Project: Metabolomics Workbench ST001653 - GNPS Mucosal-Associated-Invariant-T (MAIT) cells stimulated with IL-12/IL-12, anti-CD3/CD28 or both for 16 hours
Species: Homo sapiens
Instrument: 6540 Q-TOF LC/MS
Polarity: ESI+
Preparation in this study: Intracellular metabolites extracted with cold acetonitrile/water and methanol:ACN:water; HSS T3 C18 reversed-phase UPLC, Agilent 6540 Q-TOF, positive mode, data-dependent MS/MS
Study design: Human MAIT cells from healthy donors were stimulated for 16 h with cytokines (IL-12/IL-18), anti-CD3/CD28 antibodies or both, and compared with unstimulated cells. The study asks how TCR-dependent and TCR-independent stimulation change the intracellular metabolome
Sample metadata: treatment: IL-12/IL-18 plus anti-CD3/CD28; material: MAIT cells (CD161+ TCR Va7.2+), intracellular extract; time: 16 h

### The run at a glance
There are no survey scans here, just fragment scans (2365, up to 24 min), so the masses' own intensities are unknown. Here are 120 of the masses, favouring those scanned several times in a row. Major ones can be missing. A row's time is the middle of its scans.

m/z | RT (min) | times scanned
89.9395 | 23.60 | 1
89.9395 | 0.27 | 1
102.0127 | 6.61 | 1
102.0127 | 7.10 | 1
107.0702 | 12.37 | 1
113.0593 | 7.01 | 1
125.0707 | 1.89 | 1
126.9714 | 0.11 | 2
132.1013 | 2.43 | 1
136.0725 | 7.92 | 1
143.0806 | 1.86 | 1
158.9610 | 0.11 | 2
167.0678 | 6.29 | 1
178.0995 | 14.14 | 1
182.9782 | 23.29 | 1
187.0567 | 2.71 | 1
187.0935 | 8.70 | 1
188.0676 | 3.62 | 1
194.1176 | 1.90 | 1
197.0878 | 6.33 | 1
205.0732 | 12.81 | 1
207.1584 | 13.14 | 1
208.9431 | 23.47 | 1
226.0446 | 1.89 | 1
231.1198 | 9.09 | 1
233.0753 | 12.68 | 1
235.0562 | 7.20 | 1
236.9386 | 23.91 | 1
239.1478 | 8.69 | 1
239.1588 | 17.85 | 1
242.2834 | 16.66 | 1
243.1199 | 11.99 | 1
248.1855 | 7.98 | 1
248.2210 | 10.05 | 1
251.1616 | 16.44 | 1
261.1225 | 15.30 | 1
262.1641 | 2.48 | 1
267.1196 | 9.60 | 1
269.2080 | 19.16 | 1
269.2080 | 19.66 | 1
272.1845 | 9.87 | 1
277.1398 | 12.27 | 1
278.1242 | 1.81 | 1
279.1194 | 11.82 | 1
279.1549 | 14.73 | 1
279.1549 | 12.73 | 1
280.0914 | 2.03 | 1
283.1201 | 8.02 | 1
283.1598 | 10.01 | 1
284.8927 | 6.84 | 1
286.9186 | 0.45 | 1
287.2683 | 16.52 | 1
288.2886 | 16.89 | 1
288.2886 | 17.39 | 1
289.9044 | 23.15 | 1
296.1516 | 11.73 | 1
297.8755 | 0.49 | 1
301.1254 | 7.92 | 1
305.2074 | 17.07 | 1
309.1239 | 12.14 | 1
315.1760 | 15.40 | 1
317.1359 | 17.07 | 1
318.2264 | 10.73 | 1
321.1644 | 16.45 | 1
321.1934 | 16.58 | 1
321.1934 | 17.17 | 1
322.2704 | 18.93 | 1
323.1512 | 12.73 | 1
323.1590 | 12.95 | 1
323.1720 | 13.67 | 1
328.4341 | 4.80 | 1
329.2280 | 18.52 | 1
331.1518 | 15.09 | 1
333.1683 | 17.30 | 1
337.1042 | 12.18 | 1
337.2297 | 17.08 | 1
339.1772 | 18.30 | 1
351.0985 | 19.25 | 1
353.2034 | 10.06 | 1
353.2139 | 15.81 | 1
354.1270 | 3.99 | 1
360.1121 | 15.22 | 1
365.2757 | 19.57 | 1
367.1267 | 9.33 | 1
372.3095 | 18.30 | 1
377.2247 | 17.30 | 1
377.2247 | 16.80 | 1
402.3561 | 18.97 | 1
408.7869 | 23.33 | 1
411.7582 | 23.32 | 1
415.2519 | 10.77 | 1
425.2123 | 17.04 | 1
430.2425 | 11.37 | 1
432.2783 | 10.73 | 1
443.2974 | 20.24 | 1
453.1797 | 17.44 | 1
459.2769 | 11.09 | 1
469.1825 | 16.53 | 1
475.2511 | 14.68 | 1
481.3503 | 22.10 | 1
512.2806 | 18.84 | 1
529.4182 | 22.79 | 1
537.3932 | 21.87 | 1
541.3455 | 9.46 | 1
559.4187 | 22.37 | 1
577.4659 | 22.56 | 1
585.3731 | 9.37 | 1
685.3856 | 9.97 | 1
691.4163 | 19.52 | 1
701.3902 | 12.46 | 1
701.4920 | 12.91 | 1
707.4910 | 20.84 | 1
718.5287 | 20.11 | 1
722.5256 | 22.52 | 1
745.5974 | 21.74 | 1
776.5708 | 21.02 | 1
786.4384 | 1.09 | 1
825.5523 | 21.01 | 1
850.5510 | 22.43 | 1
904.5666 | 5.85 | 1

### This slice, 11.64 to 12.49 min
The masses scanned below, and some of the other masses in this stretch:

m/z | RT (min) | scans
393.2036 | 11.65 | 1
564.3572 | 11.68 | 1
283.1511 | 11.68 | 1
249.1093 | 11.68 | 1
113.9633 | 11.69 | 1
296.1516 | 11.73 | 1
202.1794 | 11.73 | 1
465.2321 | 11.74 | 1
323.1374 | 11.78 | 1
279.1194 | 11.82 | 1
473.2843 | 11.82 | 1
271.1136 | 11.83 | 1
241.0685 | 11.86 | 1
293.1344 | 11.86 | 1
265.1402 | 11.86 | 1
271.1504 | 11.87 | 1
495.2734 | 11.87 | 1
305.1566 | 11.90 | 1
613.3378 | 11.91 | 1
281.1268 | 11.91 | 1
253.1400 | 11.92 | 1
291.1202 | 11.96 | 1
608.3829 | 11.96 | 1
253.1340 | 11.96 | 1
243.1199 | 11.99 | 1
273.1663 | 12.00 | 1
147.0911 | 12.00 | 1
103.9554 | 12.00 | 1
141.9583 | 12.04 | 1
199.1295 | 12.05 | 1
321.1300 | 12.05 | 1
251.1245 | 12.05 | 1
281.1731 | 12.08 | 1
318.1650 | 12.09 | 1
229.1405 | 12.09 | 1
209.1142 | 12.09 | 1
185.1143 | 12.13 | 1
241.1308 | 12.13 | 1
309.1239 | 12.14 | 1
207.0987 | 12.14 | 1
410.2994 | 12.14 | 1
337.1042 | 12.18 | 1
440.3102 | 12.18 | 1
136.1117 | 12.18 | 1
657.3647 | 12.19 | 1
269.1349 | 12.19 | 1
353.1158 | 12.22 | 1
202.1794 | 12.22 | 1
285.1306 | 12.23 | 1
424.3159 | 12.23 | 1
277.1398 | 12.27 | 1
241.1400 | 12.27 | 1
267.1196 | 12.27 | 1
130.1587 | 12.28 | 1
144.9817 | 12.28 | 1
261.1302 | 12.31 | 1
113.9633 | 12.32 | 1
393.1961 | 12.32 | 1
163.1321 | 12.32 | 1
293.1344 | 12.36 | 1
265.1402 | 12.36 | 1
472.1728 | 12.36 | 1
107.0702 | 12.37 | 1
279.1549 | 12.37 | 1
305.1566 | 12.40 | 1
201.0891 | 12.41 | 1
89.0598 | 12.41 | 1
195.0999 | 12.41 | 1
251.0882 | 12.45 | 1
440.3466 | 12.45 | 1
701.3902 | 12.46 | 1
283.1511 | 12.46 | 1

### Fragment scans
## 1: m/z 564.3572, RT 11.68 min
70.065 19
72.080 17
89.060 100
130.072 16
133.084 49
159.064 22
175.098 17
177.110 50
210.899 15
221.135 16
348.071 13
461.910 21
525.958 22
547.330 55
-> [M+NH4]+ of C24H50O13, probably dodecaethylene glycol, OCCOCCOCCOCCOCCOCCOCCOCCOCCOCCOCCOCCO.

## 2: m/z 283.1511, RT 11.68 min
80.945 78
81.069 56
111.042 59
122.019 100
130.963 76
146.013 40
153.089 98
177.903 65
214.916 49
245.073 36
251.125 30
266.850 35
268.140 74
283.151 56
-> Neutral losses: CH4O to 251.125. Formula: undetermined. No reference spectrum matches.

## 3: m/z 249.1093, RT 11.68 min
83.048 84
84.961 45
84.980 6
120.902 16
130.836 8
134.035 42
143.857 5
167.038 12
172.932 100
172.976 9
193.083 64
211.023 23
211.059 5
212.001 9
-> Ion formula probably C12H18NaO4+. A better scan would help confirm this. Some main peaks are unassigned, so the spectrum may be mixed.

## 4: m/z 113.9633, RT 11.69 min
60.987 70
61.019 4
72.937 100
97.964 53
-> Likely inorganic or metal-containing ion. Estimated probability 0.65.

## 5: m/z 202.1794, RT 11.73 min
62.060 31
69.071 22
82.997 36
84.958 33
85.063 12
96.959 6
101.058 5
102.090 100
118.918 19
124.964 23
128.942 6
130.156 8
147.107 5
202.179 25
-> C11H24NO2+; most likely C11H23NO2 as [M+H]+. No structure assigned.

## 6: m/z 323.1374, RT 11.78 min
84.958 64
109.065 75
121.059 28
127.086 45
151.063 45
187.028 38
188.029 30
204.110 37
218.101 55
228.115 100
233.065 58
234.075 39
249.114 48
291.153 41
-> Formula: undetermined. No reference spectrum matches.

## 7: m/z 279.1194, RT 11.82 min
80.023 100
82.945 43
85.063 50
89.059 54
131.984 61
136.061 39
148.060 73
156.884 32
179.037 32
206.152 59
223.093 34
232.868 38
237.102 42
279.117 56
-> Formula: undetermined. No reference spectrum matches.

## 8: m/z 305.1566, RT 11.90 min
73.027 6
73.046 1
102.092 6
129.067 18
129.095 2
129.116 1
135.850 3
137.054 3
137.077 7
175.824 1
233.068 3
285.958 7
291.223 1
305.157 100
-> Ion formula probably C12H26NaO7+. A better scan would help confirm this.

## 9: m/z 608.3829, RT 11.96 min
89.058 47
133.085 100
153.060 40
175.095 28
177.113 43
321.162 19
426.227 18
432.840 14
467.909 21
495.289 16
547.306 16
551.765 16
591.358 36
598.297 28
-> [M+NH4]+ of C26H54O14, probably HO-PEG13-OH, OCCOCCOCCOCCOCCOCCOCCOCCOCCOCCOCCOCCOCCO.

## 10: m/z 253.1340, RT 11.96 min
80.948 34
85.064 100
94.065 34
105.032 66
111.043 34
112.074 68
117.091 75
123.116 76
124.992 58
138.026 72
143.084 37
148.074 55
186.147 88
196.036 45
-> Formula: undetermined. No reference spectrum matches.

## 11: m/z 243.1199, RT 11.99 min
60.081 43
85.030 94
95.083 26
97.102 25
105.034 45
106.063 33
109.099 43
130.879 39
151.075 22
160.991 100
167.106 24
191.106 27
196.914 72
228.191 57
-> Formula: undetermined. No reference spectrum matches.

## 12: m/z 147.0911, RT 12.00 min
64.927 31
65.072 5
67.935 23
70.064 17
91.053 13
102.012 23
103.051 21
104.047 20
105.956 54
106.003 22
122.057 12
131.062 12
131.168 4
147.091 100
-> Ion formula probably C9H11N2+. A better scan would help confirm this. Some main peaks are unassigned, so the spectrum may be mixed.

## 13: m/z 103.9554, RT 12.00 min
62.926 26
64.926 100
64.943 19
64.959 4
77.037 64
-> Likely inorganic or metal-containing ion. Estimated probability 0.80.

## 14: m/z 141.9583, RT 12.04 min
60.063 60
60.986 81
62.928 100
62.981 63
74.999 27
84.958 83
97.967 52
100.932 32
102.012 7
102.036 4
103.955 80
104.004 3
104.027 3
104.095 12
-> Likely inorganic or metal-containing ion. Estimated probability 0.80.

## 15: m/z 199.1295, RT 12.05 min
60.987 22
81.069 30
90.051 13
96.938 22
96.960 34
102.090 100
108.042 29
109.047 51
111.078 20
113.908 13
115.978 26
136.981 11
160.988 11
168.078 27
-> Formula: undetermined. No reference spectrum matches.

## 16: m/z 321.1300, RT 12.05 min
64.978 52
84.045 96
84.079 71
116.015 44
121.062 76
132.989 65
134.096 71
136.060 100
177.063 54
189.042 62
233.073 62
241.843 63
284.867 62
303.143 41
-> Formula: undetermined. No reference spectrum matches.

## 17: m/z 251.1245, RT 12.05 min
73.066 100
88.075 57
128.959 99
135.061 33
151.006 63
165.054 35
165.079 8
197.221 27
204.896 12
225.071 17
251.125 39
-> Formula: undetermined. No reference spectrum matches.

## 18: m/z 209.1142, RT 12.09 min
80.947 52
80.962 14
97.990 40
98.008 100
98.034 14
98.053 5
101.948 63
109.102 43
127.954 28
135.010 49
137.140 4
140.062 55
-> Ion formula probably C10H18NaO3+. A better scan would help confirm this. Some main peaks are unassigned, so the spectrum may be mixed.

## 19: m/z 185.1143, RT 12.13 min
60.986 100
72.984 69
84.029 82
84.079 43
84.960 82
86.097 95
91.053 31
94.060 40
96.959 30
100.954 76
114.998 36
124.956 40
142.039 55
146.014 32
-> Formula: undetermined. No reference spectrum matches.

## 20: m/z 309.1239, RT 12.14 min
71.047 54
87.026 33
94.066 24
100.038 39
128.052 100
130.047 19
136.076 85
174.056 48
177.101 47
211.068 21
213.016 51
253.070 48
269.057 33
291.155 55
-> Formula: undetermined. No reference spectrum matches.

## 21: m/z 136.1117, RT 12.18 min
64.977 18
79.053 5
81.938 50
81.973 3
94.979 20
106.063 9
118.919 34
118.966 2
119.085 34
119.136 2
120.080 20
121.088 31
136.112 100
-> Composition C9H14N+; not identified further.

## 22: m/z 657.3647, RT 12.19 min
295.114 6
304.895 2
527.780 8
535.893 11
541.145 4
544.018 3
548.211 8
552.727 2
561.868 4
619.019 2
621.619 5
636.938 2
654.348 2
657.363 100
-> Ion formula probably C28H58NaO15+. Another ion of the same compound would help confirm this.

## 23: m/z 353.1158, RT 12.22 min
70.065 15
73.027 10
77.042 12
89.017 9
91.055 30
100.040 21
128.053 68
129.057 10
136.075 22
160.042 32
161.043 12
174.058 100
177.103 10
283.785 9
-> Ion formula probably C16H21N2O5S+. Estimated probability 0.59.
Assigned peaks: 70.065 C4H8N+; 77.042 C3H9S+; 89.017 C2H5N2S+; 91.055 C7H7+; 100.040 C4H6NO2+; 128.053 C6H10NS+; 136.075 C8H10NO+; 160.042 C6H10NO2S+; 174.058 C7H12NO2S+; 177.103 C10H13N2O+
Structure candidates for C16H20N2O5S [M+H]+, most likely first: Benzylpenicilloic acid, CC1(C)SC(C(NC(=O)Cc2ccccc2)C(=O)O)NC1C(=O)O (36%); none of these (64%)

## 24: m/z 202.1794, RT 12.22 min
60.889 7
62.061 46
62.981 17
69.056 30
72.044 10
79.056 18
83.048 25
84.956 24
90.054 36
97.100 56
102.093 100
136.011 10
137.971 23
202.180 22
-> Composition C11H24NO2+; not identified further. A better scan would help confirm this.

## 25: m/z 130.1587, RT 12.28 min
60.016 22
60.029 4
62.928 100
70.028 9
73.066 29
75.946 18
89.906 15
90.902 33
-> Ion formula probably C8H20N+. Some main peaks are unassigned, so the spectrum may be mixed.

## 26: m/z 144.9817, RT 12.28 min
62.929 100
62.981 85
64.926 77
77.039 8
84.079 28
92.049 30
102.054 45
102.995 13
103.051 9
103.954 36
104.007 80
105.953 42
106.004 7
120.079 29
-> Likely inorganic or metal-containing ion. Estimated probability 0.80.

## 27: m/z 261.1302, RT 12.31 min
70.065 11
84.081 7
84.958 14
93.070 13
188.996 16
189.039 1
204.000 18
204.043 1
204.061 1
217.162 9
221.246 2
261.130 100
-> Formula: undetermined. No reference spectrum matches.

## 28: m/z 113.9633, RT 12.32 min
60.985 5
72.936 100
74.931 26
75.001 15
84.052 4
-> Likely inorganic or metal-containing ion. Estimated probability 0.80.

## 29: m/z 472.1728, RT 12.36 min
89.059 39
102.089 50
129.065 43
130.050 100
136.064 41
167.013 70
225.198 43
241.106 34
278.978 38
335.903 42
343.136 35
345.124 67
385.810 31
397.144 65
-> Formula: undetermined. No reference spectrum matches.

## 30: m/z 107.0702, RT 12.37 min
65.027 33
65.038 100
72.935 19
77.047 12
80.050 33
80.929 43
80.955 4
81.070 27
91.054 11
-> Ion formula probably C4H11O3+. Some main peaks are unassigned, so the spectrum may be mixed.

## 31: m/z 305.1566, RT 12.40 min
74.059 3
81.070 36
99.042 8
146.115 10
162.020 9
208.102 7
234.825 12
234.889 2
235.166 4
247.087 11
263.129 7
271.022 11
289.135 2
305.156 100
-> Formula: undetermined. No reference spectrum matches.

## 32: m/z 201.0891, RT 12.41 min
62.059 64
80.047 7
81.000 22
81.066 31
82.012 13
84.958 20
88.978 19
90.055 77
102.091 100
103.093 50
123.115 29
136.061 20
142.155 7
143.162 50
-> Formula: undetermined. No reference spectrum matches.

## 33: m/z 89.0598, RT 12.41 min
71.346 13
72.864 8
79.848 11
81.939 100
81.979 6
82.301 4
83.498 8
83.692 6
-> Ion formula probably C4H9O2+. Another ion of the same compound would help confirm this. Some main peaks are unassigned, so the spectrum may be mixed.

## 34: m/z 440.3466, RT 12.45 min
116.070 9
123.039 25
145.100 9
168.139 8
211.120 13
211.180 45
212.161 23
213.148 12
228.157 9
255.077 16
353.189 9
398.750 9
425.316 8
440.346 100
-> Formula: undetermined. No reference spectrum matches.

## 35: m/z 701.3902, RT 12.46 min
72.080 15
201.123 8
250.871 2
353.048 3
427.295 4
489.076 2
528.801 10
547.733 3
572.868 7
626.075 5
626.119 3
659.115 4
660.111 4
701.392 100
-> Ion formula probably C30H62NaO16+. Another ion of the same compound would help confirm this.

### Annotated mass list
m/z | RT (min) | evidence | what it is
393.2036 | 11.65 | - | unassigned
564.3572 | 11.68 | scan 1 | likely dodecaethylene glycol, C24H50O13 [M+NH4]+, usually a lab contaminant
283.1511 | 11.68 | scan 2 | unassigned
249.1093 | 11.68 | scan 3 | tentatively C12H18NaO4+ (the spectrum may be mixed)
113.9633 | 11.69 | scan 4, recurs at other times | probably an inorganic or metal-containing ion (perhaps background, or a peak's tail)
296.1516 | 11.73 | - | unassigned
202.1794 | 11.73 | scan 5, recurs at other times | probably C11H23NO2 [M+H]+ (perhaps background, or a peak's tail)
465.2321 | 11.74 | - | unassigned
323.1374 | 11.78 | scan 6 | unassigned
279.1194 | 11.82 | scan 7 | unassigned
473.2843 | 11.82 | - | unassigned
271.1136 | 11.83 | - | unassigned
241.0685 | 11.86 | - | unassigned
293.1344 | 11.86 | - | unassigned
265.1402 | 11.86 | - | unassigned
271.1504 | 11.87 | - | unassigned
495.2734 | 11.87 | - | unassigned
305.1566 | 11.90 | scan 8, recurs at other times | tentatively C12H26NaO7+ (perhaps background, or a peak's tail)
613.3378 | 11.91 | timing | probably [M+Na]+ of the molecule that gives 608.3829 (likely HO-PEG13-OH), usually a lab contaminant
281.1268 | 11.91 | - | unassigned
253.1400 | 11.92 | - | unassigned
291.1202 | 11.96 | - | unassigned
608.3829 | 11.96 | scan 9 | likely HO-PEG13-OH, C26H54O14 [M+NH4]+, usually a lab contaminant
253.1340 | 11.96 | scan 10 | unassigned
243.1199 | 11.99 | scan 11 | unassigned
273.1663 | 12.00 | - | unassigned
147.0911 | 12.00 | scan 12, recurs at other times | tentatively C9H11N2+ (the spectrum may be mixed) (perhaps background, or a peak's tail)
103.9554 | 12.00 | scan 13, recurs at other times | probably an inorganic or metal-containing ion (perhaps background, or a peak's tail)
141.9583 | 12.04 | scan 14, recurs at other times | probably an inorganic or metal-containing ion (perhaps background, or a peak's tail)
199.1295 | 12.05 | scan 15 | unassigned
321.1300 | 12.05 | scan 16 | unassigned
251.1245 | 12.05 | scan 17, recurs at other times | unassigned (perhaps background, or a peak's tail)
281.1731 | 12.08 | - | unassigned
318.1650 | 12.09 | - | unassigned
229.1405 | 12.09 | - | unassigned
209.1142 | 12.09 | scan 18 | tentatively C10H18NaO3+ (the spectrum may be mixed)
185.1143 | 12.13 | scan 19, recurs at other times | unassigned (perhaps background, or a peak's tail)
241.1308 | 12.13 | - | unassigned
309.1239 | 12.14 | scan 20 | unassigned
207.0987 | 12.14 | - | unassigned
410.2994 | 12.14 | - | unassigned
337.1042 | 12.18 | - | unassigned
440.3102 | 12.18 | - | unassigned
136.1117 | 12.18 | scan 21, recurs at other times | probably C9H14N+ (perhaps background, or a peak's tail)
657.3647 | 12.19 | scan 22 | tentatively C28H58NaO15+
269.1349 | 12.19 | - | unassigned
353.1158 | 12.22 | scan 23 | tentatively C16H21N2O5S+
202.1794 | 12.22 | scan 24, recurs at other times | probably C11H24NO2+ (perhaps background, or a peak's tail)
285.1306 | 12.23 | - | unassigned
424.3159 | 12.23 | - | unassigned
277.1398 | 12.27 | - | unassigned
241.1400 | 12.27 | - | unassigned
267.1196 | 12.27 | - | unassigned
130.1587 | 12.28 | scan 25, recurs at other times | tentatively C8H20N+ (the spectrum may be mixed) (perhaps background, or a peak's tail)
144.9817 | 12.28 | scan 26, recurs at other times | probably an inorganic or metal-containing ion (perhaps background, or a peak's tail)
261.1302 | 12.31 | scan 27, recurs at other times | unassigned (perhaps background, or a peak's tail)
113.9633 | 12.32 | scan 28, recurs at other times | probably an inorganic or metal-containing ion (perhaps background, or a peak's tail)
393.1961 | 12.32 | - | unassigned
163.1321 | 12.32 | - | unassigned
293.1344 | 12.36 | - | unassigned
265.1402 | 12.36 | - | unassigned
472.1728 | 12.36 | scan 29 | unassigned
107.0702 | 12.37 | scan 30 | tentatively C4H11O3+ (the spectrum may be mixed)
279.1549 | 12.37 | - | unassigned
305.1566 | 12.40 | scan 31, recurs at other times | unassigned (perhaps background, or a peak's tail)
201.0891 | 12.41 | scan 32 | unassigned
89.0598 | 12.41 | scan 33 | tentatively C4H9O2+ (the spectrum may be mixed)
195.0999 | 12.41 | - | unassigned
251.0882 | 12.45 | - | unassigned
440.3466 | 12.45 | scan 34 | unassigned
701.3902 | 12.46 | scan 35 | tentatively C30H62NaO16+
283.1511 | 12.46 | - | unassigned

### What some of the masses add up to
- At 11.96 min, 2 masses probably come from one molecule, likely HO-PEG13-OH (C26H54O14), usually a lab contaminant: 608.3829 [M+NH4]+ and 613.3378 [M+Na]+.